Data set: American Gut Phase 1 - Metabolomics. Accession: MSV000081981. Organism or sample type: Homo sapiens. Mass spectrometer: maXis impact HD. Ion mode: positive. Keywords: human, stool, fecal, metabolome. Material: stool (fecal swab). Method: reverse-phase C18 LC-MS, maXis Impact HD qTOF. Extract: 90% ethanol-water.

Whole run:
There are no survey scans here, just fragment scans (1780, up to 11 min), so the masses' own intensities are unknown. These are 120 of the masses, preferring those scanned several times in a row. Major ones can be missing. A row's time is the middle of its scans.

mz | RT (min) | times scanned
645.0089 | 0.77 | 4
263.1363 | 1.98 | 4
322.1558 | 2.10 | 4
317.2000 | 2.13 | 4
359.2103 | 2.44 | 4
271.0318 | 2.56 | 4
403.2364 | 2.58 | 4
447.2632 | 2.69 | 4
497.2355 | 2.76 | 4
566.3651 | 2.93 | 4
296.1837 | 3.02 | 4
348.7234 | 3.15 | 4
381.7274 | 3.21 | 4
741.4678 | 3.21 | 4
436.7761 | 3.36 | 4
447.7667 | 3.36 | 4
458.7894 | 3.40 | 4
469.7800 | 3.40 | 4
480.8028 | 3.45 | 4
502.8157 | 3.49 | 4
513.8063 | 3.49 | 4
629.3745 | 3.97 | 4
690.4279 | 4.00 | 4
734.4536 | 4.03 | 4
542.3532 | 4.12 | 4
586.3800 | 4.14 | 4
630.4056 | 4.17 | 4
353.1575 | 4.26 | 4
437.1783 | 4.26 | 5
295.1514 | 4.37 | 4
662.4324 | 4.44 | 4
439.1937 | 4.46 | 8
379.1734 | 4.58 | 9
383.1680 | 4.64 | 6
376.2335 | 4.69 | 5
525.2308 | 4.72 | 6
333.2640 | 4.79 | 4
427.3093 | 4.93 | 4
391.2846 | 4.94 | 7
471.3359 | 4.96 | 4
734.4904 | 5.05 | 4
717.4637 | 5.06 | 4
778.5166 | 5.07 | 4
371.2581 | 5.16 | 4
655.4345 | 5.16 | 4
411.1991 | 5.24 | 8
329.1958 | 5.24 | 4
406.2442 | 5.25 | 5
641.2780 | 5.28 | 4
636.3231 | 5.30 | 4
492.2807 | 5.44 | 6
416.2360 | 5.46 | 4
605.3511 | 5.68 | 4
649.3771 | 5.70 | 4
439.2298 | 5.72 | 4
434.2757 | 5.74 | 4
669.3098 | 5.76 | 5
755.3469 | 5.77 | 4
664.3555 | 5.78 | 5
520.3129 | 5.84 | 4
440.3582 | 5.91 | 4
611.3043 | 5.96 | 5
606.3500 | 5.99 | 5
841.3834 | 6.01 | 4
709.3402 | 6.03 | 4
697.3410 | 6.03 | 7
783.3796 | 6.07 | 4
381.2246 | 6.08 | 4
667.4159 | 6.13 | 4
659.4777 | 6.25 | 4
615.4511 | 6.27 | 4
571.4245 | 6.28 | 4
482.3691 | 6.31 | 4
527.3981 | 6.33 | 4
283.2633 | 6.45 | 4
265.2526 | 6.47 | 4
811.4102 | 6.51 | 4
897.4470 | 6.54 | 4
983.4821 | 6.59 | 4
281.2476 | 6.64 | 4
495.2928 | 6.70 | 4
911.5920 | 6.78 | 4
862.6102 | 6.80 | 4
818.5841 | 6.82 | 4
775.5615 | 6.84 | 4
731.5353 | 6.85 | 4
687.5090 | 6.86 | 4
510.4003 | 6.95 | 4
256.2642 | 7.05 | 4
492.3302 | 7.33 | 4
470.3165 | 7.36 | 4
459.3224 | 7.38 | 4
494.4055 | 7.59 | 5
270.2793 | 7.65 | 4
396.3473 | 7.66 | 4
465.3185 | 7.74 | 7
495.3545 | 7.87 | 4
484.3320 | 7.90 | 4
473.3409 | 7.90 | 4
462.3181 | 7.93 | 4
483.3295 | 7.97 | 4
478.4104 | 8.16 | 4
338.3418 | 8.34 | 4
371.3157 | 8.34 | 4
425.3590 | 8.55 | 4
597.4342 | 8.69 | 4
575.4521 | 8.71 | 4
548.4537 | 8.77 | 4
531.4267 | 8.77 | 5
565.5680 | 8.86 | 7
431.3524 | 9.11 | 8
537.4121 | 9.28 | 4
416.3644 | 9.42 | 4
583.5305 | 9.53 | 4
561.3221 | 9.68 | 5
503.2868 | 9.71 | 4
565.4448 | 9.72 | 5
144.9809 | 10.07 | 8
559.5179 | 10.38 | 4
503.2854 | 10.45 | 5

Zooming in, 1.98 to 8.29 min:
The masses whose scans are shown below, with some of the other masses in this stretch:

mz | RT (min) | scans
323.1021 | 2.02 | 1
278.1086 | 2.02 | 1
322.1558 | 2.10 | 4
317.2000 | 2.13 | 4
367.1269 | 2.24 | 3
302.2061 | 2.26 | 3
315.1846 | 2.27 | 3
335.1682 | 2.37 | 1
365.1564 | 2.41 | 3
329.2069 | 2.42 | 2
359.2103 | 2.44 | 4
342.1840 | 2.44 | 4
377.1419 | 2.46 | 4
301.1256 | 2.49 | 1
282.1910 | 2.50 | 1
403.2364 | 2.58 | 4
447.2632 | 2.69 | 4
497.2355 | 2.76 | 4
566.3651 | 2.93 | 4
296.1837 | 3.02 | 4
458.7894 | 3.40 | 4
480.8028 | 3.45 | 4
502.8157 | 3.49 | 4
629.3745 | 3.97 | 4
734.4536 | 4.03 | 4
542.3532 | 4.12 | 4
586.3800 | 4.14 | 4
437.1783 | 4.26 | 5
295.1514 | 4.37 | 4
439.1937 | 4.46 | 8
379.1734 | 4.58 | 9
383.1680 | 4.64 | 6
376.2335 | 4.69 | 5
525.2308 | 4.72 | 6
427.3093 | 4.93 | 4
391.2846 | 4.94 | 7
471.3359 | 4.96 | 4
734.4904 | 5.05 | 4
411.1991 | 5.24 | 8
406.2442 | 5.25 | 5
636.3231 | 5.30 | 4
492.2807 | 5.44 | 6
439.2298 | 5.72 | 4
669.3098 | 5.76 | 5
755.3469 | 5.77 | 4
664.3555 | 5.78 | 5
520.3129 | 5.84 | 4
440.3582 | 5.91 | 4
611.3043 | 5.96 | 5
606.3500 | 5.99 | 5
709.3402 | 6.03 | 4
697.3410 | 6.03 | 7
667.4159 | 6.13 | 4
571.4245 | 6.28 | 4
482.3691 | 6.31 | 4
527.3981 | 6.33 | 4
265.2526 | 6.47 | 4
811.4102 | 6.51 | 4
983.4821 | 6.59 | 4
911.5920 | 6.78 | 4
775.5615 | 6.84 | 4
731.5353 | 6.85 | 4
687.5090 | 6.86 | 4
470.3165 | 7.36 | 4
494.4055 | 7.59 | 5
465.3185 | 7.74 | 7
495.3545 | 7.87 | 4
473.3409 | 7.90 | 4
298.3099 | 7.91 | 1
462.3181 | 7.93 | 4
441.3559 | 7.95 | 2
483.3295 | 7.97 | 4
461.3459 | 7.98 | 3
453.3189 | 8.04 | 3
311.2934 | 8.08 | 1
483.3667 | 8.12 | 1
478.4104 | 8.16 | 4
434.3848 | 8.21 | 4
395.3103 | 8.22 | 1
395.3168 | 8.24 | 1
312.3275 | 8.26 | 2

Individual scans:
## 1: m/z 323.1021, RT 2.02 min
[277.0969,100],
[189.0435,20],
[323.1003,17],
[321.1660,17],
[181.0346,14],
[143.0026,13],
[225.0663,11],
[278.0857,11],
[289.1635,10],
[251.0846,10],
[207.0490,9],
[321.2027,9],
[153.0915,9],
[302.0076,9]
Ion formula probably C18H15N2O4+.
Assigned peaks:
225.0663 C13H9N2O2+
277.0969 C17H13N2O2+
323.1003 C18H15N2O4+ precursor

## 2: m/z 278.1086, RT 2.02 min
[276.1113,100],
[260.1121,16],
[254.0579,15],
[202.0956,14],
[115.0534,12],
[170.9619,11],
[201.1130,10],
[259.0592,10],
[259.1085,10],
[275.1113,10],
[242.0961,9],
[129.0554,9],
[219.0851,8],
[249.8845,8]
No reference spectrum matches. Formula: undetermined.

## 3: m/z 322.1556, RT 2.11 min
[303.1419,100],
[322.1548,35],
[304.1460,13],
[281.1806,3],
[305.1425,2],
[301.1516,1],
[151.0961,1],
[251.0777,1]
Ion formula probably C19H20N3O2+. A better scan would help confirm this.

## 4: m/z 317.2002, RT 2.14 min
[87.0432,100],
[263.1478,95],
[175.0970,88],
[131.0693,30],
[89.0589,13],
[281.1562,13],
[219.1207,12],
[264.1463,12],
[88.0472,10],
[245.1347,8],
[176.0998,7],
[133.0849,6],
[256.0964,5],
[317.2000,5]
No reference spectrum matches. Formula: undetermined. Low-mass fragments fit 89.0589 C4H9O2+, 87.0432 C4H7O2+.

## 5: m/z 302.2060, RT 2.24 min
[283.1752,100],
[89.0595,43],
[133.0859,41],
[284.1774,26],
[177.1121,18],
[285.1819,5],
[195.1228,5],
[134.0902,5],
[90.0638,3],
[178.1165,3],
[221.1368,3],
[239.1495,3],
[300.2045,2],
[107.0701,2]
Probably not a sample metabolite as such: magnesium adduct ion, MgC16H31O2Na+.

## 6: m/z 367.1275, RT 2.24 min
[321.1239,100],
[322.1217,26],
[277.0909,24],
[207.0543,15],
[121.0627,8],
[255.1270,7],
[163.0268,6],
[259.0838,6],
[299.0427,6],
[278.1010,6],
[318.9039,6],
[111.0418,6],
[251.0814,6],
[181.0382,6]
Ion formula probably C20H19N2O5+. A better scan would help confirm this.
Assigned peaks:
207.0543 C13H7N2O+
251.0814 C15H11N2O2+
278.1010 C14H16NO5+
321.1239 C19H17N2O3+

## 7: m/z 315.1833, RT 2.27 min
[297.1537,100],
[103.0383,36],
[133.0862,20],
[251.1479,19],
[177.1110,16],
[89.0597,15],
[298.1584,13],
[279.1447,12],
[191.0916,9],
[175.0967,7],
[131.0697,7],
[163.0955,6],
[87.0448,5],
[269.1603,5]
Probably not a sample metabolite as such: magnesium adduct ion, MgC15H31O3S+.

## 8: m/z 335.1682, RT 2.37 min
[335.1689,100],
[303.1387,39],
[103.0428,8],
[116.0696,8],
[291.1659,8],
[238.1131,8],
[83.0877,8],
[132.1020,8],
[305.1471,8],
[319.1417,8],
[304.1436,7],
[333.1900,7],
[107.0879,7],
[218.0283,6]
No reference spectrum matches. Formula: undetermined. Low-mass fragments fit 132.1020 C6H14NO2+, 116.0696 C5H10NO2+.

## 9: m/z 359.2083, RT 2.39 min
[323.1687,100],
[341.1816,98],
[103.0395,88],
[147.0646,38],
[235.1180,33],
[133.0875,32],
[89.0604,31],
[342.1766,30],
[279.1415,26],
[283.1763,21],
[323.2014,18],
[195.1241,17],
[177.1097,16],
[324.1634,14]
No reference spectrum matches. Formula: undetermined. Low-mass fragments fit 103.0395 C4H7O3+, 89.0604 C4H9O2+. Commonly read as 89.0604 (polyethylene glycol unit), though other structures fit.

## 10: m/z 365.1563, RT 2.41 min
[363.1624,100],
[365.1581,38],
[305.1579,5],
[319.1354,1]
Ion formula probably C14H30KO8+. This ion alone may not settle the call. Much of the strong signal is not assigned to this ion.

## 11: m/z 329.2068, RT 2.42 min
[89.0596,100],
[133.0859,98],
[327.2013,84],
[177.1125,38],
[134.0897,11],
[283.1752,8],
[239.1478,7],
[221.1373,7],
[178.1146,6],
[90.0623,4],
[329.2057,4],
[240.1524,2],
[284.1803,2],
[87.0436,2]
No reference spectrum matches. Formula: undetermined. Low-mass fragments fit 89.0596 C4H9O2+. Commonly read as 89.0596 (polyethylene glycol unit), though other structures fit.

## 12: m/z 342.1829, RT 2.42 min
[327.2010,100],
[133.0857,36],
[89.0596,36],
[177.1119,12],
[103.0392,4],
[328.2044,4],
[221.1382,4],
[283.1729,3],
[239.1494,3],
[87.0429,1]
Probably not a sample metabolite as such: magnesium adduct ion, MgC18H28N3S+.

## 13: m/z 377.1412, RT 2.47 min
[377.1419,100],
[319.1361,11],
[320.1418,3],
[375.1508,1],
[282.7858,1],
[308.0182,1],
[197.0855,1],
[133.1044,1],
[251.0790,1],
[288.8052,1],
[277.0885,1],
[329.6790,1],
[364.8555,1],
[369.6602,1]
Ion formula probably C14H26NaO10+. A better scan would help confirm this.
Assigned peaks:
277.0885 C9H18NaO8+
319.1361 C12H24NaO8+
377.1419 C14H26NaO10+ precursor

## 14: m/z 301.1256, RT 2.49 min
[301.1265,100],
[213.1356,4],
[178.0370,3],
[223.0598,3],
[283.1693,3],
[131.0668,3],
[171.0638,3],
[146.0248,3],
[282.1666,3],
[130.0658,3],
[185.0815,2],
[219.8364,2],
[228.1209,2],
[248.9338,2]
Ion formula probably C12H22NaO7+. This ion alone may not settle the call.

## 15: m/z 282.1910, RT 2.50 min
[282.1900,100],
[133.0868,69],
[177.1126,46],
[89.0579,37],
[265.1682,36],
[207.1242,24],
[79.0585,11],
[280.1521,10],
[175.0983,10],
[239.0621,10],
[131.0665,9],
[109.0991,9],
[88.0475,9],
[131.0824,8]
Ion formula C12H28NO6+; adduct and structure open.

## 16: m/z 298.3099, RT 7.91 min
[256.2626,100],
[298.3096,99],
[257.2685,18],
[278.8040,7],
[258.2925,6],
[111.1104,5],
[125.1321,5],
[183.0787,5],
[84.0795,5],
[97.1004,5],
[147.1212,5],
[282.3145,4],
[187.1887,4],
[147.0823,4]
C19H40NO+; most likely C19H39NO as [M+H]+. No structure assigned. A better scan would help confirm this.
Assigned peaks:
97.1004 C7H13+
125.1321 C9H17+
256.2626 C16H34NO+
298.3096 C19H40NO+ precursor

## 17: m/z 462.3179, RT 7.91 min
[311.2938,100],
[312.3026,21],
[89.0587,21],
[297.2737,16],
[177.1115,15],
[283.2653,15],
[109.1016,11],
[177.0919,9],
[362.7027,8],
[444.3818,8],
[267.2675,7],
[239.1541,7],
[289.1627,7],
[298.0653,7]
Ion formula probably C27H44NO5+. A better scan would help confirm this.
Possible structures for C27H40O5 [M+NH4]+ (probability):
0.07 Nummularogenin, CC1CCC2(OC1)OC1CC3C4CCC5CC(O)C(=O)CC5(C)C4CC(=O)C3(C)C1C2C
0.06 CC1CCC2(OC1)OC1CC3C4CCC5CC(O)CCC5(C)C4C(=O)C(=O)C3(C)C1C2C
0.05 Kammogenin, CC1CCC2(OC1)OC1CC3C4CC=C5CC(O)C(O)CC5(C)C4CC(=O)C3(C)C1C2C
0.03 CC1COC2(OC3CC4C5CCC6CC(O)CCC6(C)C5CC(=O)C4(C)C3C2C)C(=O)C1
0.79 none of these
Assigned peaks:
109.1016 C8H13+
267.2675 C18H35O+
311.2938 C20H39O2+

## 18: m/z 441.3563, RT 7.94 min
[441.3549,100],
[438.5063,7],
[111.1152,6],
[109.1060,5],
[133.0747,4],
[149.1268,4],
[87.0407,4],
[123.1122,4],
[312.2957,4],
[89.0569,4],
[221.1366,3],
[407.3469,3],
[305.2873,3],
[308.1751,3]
Ion formula probably C26H49O5+. A better scan would help confirm this.

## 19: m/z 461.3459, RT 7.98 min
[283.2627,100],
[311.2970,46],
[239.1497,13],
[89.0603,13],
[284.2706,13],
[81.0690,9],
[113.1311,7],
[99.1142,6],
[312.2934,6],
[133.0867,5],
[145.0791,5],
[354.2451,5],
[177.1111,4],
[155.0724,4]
[M+H]+ of C25H48O7; a weak lead is CCCCCCCCCCCCCCCC(=O)OCCOCCOCCOCCC(=O)O or something close to it.
Assigned peaks:
81.0690 C6H9+
239.1497 C10H23O6+
283.2627 C18H35O2+

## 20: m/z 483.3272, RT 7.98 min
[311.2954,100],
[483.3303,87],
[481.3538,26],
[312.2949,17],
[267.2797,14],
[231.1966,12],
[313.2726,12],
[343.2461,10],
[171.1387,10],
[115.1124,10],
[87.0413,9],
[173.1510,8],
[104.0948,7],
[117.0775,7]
Elutes with scan 19, and the two masses fit one molecule, C25H48O7, as [M+H]+ there and [M+Na]+ here. That would make the ion C25H48NaO7+.
Assigned peaks:
115.1124 C7H15O+
171.1387 C10H19O2+
311.2954 C20H39O2+
313.2726 C19H37O3+
483.3303 C25H48NaO7+ precursor

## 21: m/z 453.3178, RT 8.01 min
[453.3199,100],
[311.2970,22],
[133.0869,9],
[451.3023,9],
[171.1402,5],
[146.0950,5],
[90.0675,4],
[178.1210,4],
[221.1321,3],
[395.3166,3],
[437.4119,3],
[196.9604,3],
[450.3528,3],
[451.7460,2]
Ion formula probably C26H45O6+. A better scan would help confirm this.

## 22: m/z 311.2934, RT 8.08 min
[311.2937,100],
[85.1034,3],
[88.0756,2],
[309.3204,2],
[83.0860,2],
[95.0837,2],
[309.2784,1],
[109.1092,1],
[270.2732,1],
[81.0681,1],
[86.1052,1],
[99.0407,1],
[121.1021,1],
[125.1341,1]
Ion formula C20H39O2+; adduct and structure open. A better scan would help confirm this.

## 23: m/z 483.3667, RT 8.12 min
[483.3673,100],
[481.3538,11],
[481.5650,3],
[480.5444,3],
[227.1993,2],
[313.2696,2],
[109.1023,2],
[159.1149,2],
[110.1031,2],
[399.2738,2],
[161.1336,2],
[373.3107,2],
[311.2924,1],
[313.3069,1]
Ion formula C26H52NaO6+; adduct and structure open. This ion alone may not settle the call.

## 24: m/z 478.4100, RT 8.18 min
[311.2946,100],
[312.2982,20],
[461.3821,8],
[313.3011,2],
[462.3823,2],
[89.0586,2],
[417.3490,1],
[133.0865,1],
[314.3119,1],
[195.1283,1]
Ion formula C26H56NO6+; adduct and structure open. Much of the strong signal is not assigned to this ion.

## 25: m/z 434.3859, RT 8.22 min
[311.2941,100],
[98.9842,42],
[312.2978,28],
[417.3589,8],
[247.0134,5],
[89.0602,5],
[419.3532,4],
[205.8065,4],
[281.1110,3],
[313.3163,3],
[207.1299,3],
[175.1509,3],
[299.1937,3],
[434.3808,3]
Ion formula C24H52NO5+; adduct and structure open. Much of the strong signal is not assigned to this ion.

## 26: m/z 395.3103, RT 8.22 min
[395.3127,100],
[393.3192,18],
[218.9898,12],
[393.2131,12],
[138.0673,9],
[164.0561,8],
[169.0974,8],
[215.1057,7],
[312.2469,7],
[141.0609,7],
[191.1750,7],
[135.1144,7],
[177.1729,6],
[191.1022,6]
Ion formula probably C22H44NaO4+. This ion alone may not settle the call.

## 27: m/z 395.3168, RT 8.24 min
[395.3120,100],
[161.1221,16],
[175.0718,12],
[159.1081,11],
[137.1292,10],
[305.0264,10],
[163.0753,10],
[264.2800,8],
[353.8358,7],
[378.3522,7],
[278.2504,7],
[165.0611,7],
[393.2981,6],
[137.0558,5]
Ion formula probably C24H43O4+. A better scan would help confirm this.

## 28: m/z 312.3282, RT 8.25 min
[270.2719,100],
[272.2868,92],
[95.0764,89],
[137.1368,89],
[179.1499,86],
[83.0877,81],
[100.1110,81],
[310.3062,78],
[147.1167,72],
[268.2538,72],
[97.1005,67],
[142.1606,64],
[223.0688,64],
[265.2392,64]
Ion formula probably C20H42NO+. A better scan would help confirm this.

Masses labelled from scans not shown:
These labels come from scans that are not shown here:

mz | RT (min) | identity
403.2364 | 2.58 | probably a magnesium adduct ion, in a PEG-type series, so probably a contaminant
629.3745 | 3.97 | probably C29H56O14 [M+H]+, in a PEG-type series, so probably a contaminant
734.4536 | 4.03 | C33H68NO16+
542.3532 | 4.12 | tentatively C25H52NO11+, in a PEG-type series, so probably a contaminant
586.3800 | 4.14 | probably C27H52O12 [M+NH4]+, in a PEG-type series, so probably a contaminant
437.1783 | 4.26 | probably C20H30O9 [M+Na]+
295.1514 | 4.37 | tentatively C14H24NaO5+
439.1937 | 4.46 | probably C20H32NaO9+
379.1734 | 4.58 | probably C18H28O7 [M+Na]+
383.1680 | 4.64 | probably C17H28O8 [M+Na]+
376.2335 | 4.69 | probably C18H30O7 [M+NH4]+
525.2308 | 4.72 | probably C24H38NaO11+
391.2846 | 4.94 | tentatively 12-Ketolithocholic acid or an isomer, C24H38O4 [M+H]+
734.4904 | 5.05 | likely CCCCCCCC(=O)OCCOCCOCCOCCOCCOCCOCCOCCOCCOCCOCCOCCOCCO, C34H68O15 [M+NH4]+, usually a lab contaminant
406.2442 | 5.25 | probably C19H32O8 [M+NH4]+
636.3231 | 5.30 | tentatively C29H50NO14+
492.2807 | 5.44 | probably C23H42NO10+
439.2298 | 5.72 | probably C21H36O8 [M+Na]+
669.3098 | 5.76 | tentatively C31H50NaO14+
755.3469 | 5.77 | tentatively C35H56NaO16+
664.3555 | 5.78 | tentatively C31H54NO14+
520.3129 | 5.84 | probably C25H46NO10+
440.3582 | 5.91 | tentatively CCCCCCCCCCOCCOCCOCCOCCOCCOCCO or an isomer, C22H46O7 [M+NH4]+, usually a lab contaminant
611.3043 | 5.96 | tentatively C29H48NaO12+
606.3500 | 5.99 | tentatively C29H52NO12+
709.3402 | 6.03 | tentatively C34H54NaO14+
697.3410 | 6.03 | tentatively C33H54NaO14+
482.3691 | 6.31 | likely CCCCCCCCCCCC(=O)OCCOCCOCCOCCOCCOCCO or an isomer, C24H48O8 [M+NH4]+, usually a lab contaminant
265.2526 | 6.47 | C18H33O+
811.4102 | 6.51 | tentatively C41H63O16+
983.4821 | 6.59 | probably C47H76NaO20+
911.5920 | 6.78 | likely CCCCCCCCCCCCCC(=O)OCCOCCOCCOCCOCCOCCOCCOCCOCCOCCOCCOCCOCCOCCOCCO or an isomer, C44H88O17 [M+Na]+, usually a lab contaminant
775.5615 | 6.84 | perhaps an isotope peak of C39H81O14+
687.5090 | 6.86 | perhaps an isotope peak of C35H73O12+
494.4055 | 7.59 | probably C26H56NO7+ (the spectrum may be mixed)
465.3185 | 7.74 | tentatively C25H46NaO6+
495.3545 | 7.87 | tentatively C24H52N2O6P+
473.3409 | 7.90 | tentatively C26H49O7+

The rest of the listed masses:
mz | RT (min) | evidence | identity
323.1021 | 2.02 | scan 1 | tentatively C18H15N2O4+
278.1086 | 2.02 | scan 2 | unknown
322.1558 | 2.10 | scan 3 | tentatively C19H20N3O2+
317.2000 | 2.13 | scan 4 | unknown
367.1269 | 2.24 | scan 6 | tentatively C20H19N2O5+
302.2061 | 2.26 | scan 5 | probably a magnesium adduct ion
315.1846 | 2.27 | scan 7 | probably a magnesium adduct ion, in a PEG-type series, so probably a contaminant
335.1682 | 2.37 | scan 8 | unknown
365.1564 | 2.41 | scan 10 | tentatively C14H30KO8+ (the spectrum may be mixed)
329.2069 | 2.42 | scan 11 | unknown
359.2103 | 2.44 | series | probably an ethoxylated polymer, one of a series with steps of C2H4O
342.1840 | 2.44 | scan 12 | probably a magnesium adduct ion, in a PEG-type series, so probably a contaminant
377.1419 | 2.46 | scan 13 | tentatively C14H26NaO10+
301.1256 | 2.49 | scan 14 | tentatively C12H22NaO7+
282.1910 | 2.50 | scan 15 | probably C12H28NO6+
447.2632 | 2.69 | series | probably an ethoxylated polymer, one of a series with steps of C2H4O
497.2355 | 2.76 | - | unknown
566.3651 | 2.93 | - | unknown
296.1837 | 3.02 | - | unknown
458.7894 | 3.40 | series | probably an ethoxylated polymer, one of a series with steps of C2H4O
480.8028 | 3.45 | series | probably an ethoxylated polymer, one of a series with steps of C2H4O
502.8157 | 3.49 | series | probably an ethoxylated polymer, one of a series with steps of C2H4O
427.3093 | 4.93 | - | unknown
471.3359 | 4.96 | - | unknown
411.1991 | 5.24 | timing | probably [M+Na]+ of the molecule that gives 406.2442 (C19H32O8)
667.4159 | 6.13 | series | probably an ethoxylated polymer, one of a series with steps of C2H4O
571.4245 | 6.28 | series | probably an ethoxylated polymer, one of a series with steps of C2H4O
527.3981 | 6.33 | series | probably an ethoxylated polymer, one of a series with steps of C2H4O
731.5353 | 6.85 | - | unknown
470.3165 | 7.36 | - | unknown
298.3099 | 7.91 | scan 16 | probably C19H39NO [M+H]+
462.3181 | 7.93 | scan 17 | tentatively C27H44NO5+
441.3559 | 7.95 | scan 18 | tentatively C26H49O5+
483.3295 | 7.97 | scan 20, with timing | probably [M+Na]+ of the molecule that gives 461.3459 (tentatively CCCCCCCCCCCCCCCC(=O)OCCOCCOCCOCCC(=O)O or an isomer), usually a lab contaminant
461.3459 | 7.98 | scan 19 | tentatively CCCCCCCCCCCCCCCC(=O)OCCOCCOCCOCCC(=O)O or an isomer, C25H48O7 [M+H]+, usually a lab contaminant
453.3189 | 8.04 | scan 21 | tentatively C26H45O6+
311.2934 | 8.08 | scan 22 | probably C20H39O2+
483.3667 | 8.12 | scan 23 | probably C26H52NaO6+
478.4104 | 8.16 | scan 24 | probably C26H56NO6+ (the spectrum may be mixed)
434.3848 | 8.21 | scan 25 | probably C24H52NO5+ (the spectrum may be mixed)
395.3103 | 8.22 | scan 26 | tentatively C22H44NaO4+
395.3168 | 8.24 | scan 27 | tentatively C24H43O4+
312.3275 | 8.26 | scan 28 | tentatively C20H42NO+

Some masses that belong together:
- At 5.25 min, 2 masses probably come from one molecule, C19H32O8: 406.2442 [M+NH4]+ and 411.1991 [M+Na]+.
- At 7.98 min, 2 masses probably come from one molecule, tentatively CCCCCCCCCCCCCCCC(=O)OCCOCCOCCOCCC(=O)O or an isomer (C25H48O7), usually a lab contaminant: 461.3459 [M+H]+ and 483.3295 [M+Na]+.